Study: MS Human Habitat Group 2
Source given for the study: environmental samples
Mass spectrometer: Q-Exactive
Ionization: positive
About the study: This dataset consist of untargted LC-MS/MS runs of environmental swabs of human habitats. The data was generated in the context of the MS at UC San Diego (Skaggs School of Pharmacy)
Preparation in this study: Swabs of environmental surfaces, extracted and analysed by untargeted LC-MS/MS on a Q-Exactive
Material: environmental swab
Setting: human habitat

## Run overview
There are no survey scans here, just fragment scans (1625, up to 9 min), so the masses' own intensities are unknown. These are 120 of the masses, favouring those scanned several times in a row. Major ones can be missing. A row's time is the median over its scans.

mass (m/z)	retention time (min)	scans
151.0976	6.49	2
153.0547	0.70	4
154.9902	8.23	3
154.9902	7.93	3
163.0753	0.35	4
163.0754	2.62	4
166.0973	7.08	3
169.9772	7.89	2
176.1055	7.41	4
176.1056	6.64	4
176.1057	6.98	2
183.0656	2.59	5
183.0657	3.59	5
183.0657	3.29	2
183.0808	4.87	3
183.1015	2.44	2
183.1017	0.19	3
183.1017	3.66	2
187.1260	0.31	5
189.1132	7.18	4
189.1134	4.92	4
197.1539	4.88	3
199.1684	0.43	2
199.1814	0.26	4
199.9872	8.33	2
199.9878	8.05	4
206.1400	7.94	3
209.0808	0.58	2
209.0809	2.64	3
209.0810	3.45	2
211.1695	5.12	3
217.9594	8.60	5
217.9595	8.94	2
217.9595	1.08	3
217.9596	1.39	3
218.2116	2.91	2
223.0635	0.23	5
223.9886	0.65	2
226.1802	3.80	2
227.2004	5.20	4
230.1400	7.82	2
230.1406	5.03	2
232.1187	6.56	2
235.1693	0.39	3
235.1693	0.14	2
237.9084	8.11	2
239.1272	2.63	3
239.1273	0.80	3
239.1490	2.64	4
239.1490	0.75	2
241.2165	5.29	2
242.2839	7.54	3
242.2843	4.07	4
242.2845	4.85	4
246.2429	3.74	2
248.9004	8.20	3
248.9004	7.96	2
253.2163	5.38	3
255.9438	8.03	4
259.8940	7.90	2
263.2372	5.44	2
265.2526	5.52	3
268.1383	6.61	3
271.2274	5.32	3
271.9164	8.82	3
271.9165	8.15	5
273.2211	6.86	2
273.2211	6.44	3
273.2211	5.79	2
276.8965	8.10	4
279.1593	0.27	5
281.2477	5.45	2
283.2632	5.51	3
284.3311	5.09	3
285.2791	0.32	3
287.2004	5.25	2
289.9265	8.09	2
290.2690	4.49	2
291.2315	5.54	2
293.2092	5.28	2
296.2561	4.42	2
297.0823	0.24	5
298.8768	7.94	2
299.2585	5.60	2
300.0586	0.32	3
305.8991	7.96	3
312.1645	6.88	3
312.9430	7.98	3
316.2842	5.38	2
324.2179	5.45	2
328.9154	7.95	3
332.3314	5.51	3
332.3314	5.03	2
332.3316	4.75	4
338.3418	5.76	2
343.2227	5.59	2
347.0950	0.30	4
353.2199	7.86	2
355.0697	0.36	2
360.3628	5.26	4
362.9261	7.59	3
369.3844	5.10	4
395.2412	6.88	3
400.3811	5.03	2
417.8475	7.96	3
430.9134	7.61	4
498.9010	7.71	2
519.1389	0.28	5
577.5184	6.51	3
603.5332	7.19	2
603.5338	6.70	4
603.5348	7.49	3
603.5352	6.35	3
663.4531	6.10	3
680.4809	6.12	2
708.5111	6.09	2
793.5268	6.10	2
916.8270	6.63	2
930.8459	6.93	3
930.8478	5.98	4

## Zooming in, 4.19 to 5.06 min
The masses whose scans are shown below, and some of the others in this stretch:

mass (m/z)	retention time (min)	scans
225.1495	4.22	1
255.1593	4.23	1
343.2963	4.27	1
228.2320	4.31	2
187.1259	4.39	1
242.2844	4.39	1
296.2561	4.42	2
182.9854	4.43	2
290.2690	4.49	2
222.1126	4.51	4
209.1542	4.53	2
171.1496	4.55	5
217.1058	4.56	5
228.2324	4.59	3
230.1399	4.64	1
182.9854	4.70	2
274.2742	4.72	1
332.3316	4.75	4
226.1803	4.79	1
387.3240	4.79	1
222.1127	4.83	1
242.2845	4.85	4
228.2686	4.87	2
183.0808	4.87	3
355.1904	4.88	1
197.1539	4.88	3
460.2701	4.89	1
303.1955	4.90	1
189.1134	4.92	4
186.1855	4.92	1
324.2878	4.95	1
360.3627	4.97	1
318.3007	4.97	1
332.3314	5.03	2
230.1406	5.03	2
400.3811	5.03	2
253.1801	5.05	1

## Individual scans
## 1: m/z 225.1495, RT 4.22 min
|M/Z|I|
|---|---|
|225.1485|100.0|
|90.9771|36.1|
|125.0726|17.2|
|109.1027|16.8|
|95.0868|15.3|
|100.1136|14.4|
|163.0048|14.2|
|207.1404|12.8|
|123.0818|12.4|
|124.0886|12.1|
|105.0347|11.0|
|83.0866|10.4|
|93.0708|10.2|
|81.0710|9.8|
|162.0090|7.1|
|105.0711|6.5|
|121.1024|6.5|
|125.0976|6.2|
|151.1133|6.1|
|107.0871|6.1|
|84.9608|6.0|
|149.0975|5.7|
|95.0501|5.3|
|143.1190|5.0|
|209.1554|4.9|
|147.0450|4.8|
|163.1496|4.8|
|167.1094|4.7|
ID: Precursor loses H2O to 207.1404. Best ion formula, uncertain: C13H21O3+. This ion alone may not settle the call.

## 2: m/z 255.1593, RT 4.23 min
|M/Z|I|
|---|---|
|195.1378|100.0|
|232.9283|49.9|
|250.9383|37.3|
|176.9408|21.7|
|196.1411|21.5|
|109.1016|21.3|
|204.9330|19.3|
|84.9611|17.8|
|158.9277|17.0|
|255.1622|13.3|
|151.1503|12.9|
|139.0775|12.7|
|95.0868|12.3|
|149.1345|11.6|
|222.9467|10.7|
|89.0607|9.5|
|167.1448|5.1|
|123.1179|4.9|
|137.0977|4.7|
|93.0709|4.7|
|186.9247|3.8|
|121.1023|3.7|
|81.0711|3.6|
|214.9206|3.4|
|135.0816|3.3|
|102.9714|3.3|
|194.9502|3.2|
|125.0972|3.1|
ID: Precursor loses C2H4O2 to 195.1378, C6H10O4 to 109.1016. The ion is C14H23O4+. This scan alone may not settle the call. Much of the strong signal is not assigned to this ion.

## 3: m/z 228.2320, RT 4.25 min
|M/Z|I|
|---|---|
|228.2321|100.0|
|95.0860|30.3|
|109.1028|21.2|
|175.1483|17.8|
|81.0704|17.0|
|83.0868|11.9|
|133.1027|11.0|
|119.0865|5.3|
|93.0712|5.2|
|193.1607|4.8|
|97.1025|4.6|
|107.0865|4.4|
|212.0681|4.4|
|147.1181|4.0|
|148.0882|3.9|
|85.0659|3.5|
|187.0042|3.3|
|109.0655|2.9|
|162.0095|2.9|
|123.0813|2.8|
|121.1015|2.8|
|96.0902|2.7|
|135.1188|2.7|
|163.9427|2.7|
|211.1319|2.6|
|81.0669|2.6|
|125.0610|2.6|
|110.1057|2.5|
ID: Assigned product ions: 95.0860 C7H11+, 81.0704 C6H9+. Best ion formula, uncertain: C14H30NO+.

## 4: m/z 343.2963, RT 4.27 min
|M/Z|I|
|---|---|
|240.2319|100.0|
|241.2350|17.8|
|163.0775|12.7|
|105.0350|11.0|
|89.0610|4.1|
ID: The ion is C19H39N2O3+. (p = 1.00)

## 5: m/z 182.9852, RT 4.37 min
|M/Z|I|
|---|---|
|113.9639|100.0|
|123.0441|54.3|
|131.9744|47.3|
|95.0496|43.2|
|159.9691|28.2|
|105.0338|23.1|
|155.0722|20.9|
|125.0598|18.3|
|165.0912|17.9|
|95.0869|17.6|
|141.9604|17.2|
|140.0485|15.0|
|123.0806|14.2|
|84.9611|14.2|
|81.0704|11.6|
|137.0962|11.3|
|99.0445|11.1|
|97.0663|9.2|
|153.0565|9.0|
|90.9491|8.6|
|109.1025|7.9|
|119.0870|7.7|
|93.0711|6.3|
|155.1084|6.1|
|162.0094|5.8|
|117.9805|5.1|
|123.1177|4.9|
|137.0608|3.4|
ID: Likely iron adduct ion: FeC5H7N2O2+. This scan alone may not settle the call. (p = 0.92)

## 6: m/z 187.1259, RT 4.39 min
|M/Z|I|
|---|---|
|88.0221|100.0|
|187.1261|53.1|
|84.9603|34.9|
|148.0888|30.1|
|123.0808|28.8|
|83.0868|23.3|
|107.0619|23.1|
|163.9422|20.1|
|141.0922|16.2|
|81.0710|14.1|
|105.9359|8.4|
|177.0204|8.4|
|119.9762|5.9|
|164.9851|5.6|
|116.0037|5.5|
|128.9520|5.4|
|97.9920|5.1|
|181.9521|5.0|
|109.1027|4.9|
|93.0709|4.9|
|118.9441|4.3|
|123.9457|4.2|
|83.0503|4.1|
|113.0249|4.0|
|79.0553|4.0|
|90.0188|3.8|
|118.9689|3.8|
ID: Best ion formula, uncertain: C9H19N2S+.

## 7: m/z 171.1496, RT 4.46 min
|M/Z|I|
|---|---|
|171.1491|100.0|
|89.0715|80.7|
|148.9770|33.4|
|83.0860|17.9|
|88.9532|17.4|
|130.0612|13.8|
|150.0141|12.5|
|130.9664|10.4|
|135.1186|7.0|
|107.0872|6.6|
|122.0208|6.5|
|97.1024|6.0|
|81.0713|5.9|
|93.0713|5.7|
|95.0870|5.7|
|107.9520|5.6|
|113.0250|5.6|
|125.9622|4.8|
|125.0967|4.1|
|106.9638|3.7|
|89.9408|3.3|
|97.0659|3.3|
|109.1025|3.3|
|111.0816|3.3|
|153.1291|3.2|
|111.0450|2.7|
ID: Likely formula C9H18N2O ([M+H]+, ion C9H19N2O+). (p = 0.90).
Candidates for C9H18N2O [M+H]+, with the chance of each: 1-Cyclohexyl-3-ethylurea, CCNC(=O)NC1CCCCC1 0.13 | not listed 0.87

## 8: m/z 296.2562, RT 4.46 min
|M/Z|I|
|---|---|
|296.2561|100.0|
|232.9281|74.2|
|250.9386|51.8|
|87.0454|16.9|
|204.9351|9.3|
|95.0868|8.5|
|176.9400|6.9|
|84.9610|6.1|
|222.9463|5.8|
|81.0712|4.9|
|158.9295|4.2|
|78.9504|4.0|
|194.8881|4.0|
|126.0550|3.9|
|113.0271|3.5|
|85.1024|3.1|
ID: Likely inorganic or metal-containing ion. (p = 0.80)

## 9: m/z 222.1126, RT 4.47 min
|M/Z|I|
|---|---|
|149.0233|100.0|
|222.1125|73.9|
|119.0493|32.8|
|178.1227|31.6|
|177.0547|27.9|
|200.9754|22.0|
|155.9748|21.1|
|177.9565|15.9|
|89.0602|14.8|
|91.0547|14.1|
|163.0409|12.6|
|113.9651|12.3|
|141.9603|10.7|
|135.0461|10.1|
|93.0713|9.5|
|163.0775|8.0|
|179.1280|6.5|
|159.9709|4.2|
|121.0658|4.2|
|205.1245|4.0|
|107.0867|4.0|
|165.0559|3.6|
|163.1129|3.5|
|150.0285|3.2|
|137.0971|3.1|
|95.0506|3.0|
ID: Assigned ions: 178.1227 C11H16NO+, 177.0547 C10H9O3+, 149.0233 C8H5O3+, 121.0658 C8H9O+, 119.0493 C8H7O+, 91.0547 C7H7+. The ion is C12H16NO3+. (p = 1.00).
Candidates for C12H16NO3 [M]+, with the chance of each: C[N+](C)(C)CC(=O)c1ccc(C(=O)O)cc1 (in silico) 0.10 | [2-(1,3-benzodioxol-5-yl)-2-oxoethyl]-trimethylazanium, C[N+](C)(C)CC(=O)c1ccc2c(c1)OCO2 0.03 | not listed 0.87

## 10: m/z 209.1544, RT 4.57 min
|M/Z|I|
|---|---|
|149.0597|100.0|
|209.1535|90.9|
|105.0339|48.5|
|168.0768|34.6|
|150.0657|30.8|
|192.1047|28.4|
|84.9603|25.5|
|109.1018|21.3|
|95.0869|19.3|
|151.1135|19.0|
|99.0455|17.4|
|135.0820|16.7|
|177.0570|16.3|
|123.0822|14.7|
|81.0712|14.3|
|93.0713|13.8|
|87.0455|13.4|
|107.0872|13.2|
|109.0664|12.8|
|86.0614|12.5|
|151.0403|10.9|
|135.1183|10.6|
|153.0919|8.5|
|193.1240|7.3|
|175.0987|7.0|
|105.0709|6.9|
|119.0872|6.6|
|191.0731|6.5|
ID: The ion is C13H21O2+. This scan alone may not settle the call. Much of the strong signal is not assigned to this ion.

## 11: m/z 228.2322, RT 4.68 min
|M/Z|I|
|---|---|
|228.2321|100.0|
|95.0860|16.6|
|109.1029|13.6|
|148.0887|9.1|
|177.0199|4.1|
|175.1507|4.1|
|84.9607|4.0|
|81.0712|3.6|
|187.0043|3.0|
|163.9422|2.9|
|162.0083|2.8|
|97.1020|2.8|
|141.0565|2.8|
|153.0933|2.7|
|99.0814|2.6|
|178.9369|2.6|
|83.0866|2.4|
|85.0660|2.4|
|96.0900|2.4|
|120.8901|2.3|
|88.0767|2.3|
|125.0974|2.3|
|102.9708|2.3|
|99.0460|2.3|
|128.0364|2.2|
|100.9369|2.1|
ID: Fragments: 99.0814 C6H11O+, 97.1020 C7H13+, 95.0860 C7H11+, 88.0767 C4H10NO+, 85.0660 C5H9O+, 83.0866 C6H11+. Best ion formula, uncertain: C14H30NO+.

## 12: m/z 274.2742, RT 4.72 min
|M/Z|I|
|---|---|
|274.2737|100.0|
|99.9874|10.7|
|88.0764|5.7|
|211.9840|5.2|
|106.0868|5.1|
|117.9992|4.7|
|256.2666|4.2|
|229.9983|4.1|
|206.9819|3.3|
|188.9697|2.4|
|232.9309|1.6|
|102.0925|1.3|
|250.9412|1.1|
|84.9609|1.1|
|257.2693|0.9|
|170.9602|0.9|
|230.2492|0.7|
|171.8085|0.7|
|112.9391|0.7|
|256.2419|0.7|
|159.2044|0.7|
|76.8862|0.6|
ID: The ion is C16H36NO2+.

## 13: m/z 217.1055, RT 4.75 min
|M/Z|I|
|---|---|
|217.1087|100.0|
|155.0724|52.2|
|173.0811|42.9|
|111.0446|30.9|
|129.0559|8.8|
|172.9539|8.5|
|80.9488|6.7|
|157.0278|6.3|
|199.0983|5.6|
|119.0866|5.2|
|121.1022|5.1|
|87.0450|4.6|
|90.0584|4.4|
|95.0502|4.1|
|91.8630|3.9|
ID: Low-mass fragments fit 119.0866 C9H11+. Formula: undetermined. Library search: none.

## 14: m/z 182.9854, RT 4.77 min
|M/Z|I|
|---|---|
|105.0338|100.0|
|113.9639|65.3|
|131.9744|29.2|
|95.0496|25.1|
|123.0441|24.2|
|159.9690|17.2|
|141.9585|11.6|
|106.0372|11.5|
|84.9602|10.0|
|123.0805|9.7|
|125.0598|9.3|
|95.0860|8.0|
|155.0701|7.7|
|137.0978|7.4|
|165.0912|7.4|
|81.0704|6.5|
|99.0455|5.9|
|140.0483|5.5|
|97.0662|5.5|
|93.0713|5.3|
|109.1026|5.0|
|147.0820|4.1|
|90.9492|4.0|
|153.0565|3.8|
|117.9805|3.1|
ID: Likely iron adduct ion: FeC5H7N2O2+. (p = 0.71)

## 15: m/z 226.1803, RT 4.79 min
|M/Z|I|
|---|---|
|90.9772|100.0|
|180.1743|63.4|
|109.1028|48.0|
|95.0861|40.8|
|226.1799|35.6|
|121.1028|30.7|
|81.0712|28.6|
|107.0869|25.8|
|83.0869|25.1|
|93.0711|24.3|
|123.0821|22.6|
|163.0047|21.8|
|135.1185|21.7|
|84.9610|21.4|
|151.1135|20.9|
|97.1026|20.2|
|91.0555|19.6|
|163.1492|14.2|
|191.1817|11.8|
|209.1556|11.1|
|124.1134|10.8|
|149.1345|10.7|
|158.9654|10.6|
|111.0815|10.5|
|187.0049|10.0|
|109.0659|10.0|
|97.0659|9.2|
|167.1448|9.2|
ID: Precursor loses CH2O2 to 180.1743. Best ion formula, uncertain: C13H24NO2+. Much of the strong signal is not assigned to this ion.

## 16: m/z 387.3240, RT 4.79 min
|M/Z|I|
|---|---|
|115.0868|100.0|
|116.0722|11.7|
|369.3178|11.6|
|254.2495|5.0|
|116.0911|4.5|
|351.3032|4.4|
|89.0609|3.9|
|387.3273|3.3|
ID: Fragment formulas: 351.3032 C21H39N2O2+, 254.2495 C16H32NO+, 115.0868 C5H11N2O+. Tentatively 3-hydroxyhexadecanoyl ornithine, CCCCCCCCCCCCCC(O)CC(=O)NC(CCCN)C(=O)O or a related isomer (C21H42N2O4, [M+H]+). (p = 0.61) Likely class: Carboxylic acids and derivatives.

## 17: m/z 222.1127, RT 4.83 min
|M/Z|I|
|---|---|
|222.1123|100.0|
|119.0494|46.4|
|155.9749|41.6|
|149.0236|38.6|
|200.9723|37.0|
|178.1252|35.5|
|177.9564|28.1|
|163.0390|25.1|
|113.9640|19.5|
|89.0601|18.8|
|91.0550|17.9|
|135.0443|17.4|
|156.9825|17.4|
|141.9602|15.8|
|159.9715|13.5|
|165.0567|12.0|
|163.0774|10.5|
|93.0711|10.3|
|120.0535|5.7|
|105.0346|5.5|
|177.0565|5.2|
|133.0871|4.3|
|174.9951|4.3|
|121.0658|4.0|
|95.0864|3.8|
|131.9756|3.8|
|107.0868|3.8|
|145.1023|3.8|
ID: Precursor loses C2H7N to 177.0565, C3H9N to 163.0390, C5H7NO3 to 93.0711. Fragment formulas: 149.0236 C8H5O3+, 119.0494 C8H7O+. Best ion formula, uncertain: C12H16NO3+.

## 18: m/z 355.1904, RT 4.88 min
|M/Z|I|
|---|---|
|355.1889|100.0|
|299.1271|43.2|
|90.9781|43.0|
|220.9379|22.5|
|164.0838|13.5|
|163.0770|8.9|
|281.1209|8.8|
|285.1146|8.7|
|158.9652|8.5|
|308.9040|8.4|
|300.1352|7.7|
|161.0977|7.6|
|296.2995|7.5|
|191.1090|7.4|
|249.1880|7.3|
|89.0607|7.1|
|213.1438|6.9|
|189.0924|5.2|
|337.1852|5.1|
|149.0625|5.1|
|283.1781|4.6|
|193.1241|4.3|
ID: Precursor loses C4H8 to 299.1271. Low-mass fragments fit 89.0607 C4H9O2+. Commonly read as 89.0607 (polyethylene glycol unit), though other structures fit. Formula: undetermined. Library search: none.

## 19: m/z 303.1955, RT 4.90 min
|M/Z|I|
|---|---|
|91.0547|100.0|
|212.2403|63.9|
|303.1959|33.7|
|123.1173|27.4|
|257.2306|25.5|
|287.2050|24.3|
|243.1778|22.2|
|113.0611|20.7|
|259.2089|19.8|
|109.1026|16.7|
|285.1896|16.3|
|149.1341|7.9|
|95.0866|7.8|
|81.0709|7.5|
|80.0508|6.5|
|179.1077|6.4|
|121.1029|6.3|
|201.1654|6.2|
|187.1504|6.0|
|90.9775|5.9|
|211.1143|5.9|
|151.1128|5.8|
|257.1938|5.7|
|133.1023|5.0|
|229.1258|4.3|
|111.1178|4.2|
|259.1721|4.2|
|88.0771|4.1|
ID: The ion is C19H27O3+.

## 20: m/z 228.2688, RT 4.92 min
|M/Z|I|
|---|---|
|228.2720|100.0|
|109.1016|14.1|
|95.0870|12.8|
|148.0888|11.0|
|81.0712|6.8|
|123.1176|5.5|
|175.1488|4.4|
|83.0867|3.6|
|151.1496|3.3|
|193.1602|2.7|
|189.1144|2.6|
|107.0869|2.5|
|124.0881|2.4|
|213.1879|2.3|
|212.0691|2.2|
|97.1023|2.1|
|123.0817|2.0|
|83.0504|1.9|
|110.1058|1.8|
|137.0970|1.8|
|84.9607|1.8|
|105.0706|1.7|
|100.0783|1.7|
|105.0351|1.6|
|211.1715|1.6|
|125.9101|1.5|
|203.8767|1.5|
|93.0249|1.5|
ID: Formula: undetermined. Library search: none.

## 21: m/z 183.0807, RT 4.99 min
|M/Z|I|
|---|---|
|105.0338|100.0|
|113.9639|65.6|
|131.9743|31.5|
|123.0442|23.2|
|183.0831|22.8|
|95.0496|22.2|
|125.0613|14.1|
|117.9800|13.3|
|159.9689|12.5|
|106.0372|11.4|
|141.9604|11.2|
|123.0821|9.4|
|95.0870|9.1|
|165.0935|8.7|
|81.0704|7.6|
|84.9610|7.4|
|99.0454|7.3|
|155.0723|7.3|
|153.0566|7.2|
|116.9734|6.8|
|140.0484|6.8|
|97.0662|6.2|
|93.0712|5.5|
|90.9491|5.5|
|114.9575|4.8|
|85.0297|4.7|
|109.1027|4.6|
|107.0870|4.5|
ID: Precursor loses C6H6 to 105.0338. Best structure, with high confidence: Benzophenone, O=C(c1ccccc1)c1ccccc1 (C13H10O, [M+H]+). Much of the strong signal is not assigned to this ion.

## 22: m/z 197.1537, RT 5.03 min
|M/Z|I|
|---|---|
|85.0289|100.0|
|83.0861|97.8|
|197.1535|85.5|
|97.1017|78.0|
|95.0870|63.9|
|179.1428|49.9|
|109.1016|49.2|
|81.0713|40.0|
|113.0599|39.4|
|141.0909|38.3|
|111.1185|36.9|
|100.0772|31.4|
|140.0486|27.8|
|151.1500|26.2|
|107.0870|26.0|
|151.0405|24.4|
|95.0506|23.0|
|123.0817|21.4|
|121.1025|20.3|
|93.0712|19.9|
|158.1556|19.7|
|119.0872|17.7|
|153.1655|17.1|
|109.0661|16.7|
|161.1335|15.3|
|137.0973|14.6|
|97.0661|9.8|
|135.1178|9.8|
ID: Peaks explained: 179.1428 C12H19O+, 97.1017 C7H13+, 85.0289 C4H5O2+, 83.0861 C6H11+. The ion is C12H21O2+. (p = 0.98)

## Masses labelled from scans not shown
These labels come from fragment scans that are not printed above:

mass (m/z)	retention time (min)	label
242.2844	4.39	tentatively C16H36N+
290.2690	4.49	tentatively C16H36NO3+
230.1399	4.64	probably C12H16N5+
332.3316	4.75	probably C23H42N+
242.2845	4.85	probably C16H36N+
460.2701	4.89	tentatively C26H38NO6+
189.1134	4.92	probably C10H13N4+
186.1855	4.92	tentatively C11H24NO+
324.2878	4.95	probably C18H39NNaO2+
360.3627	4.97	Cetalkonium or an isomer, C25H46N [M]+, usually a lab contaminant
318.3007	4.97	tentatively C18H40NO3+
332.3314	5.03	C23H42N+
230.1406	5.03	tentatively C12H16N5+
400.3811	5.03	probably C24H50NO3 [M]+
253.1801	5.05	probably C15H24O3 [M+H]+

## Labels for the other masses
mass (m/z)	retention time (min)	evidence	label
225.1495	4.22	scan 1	tentatively C13H21O3+
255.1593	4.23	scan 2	probably C14H23O4+ (the spectrum may be mixed)
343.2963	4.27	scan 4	C19H39N2O3+
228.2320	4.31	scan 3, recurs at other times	tentatively C14H30NO+ (perhaps background, or a peak's tail)
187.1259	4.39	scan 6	tentatively C9H19N2S+
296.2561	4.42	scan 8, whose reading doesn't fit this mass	no label
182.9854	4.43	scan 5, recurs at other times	probably an iron adduct ion (perhaps background, or a peak's tail)
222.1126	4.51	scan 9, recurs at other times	C12H16NO3+ (perhaps background, or a peak's tail)
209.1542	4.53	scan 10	probably C13H21O2+ (the spectrum may be mixed)
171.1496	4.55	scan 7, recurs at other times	probably C9H18N2O [M+H]+ (perhaps background, or a peak's tail)
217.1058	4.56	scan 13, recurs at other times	no label (perhaps background, or a peak's tail)
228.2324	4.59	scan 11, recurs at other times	tentatively C14H30NO+ (perhaps background, or a peak's tail)
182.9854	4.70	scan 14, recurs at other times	probably an iron adduct ion (perhaps background, or a peak's tail)
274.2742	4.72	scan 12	probably C16H36NO2+
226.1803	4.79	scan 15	tentatively C13H24NO2+ (the spectrum may be mixed)
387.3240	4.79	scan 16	tentatively 3-hydroxyhexadecanoyl ornithine or an isomer, C21H42N2O4 [M+H]+
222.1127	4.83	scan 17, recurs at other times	tentatively C12H16NO3+ (perhaps background, or a peak's tail)
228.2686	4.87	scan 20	no label
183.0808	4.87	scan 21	likely Benzophenone, C13H10O [M+H]+ (the spectrum may be mixed), usually a lab contaminant
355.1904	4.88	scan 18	no label
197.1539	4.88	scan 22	C12H21O2+
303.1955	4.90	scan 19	probably C19H27O3+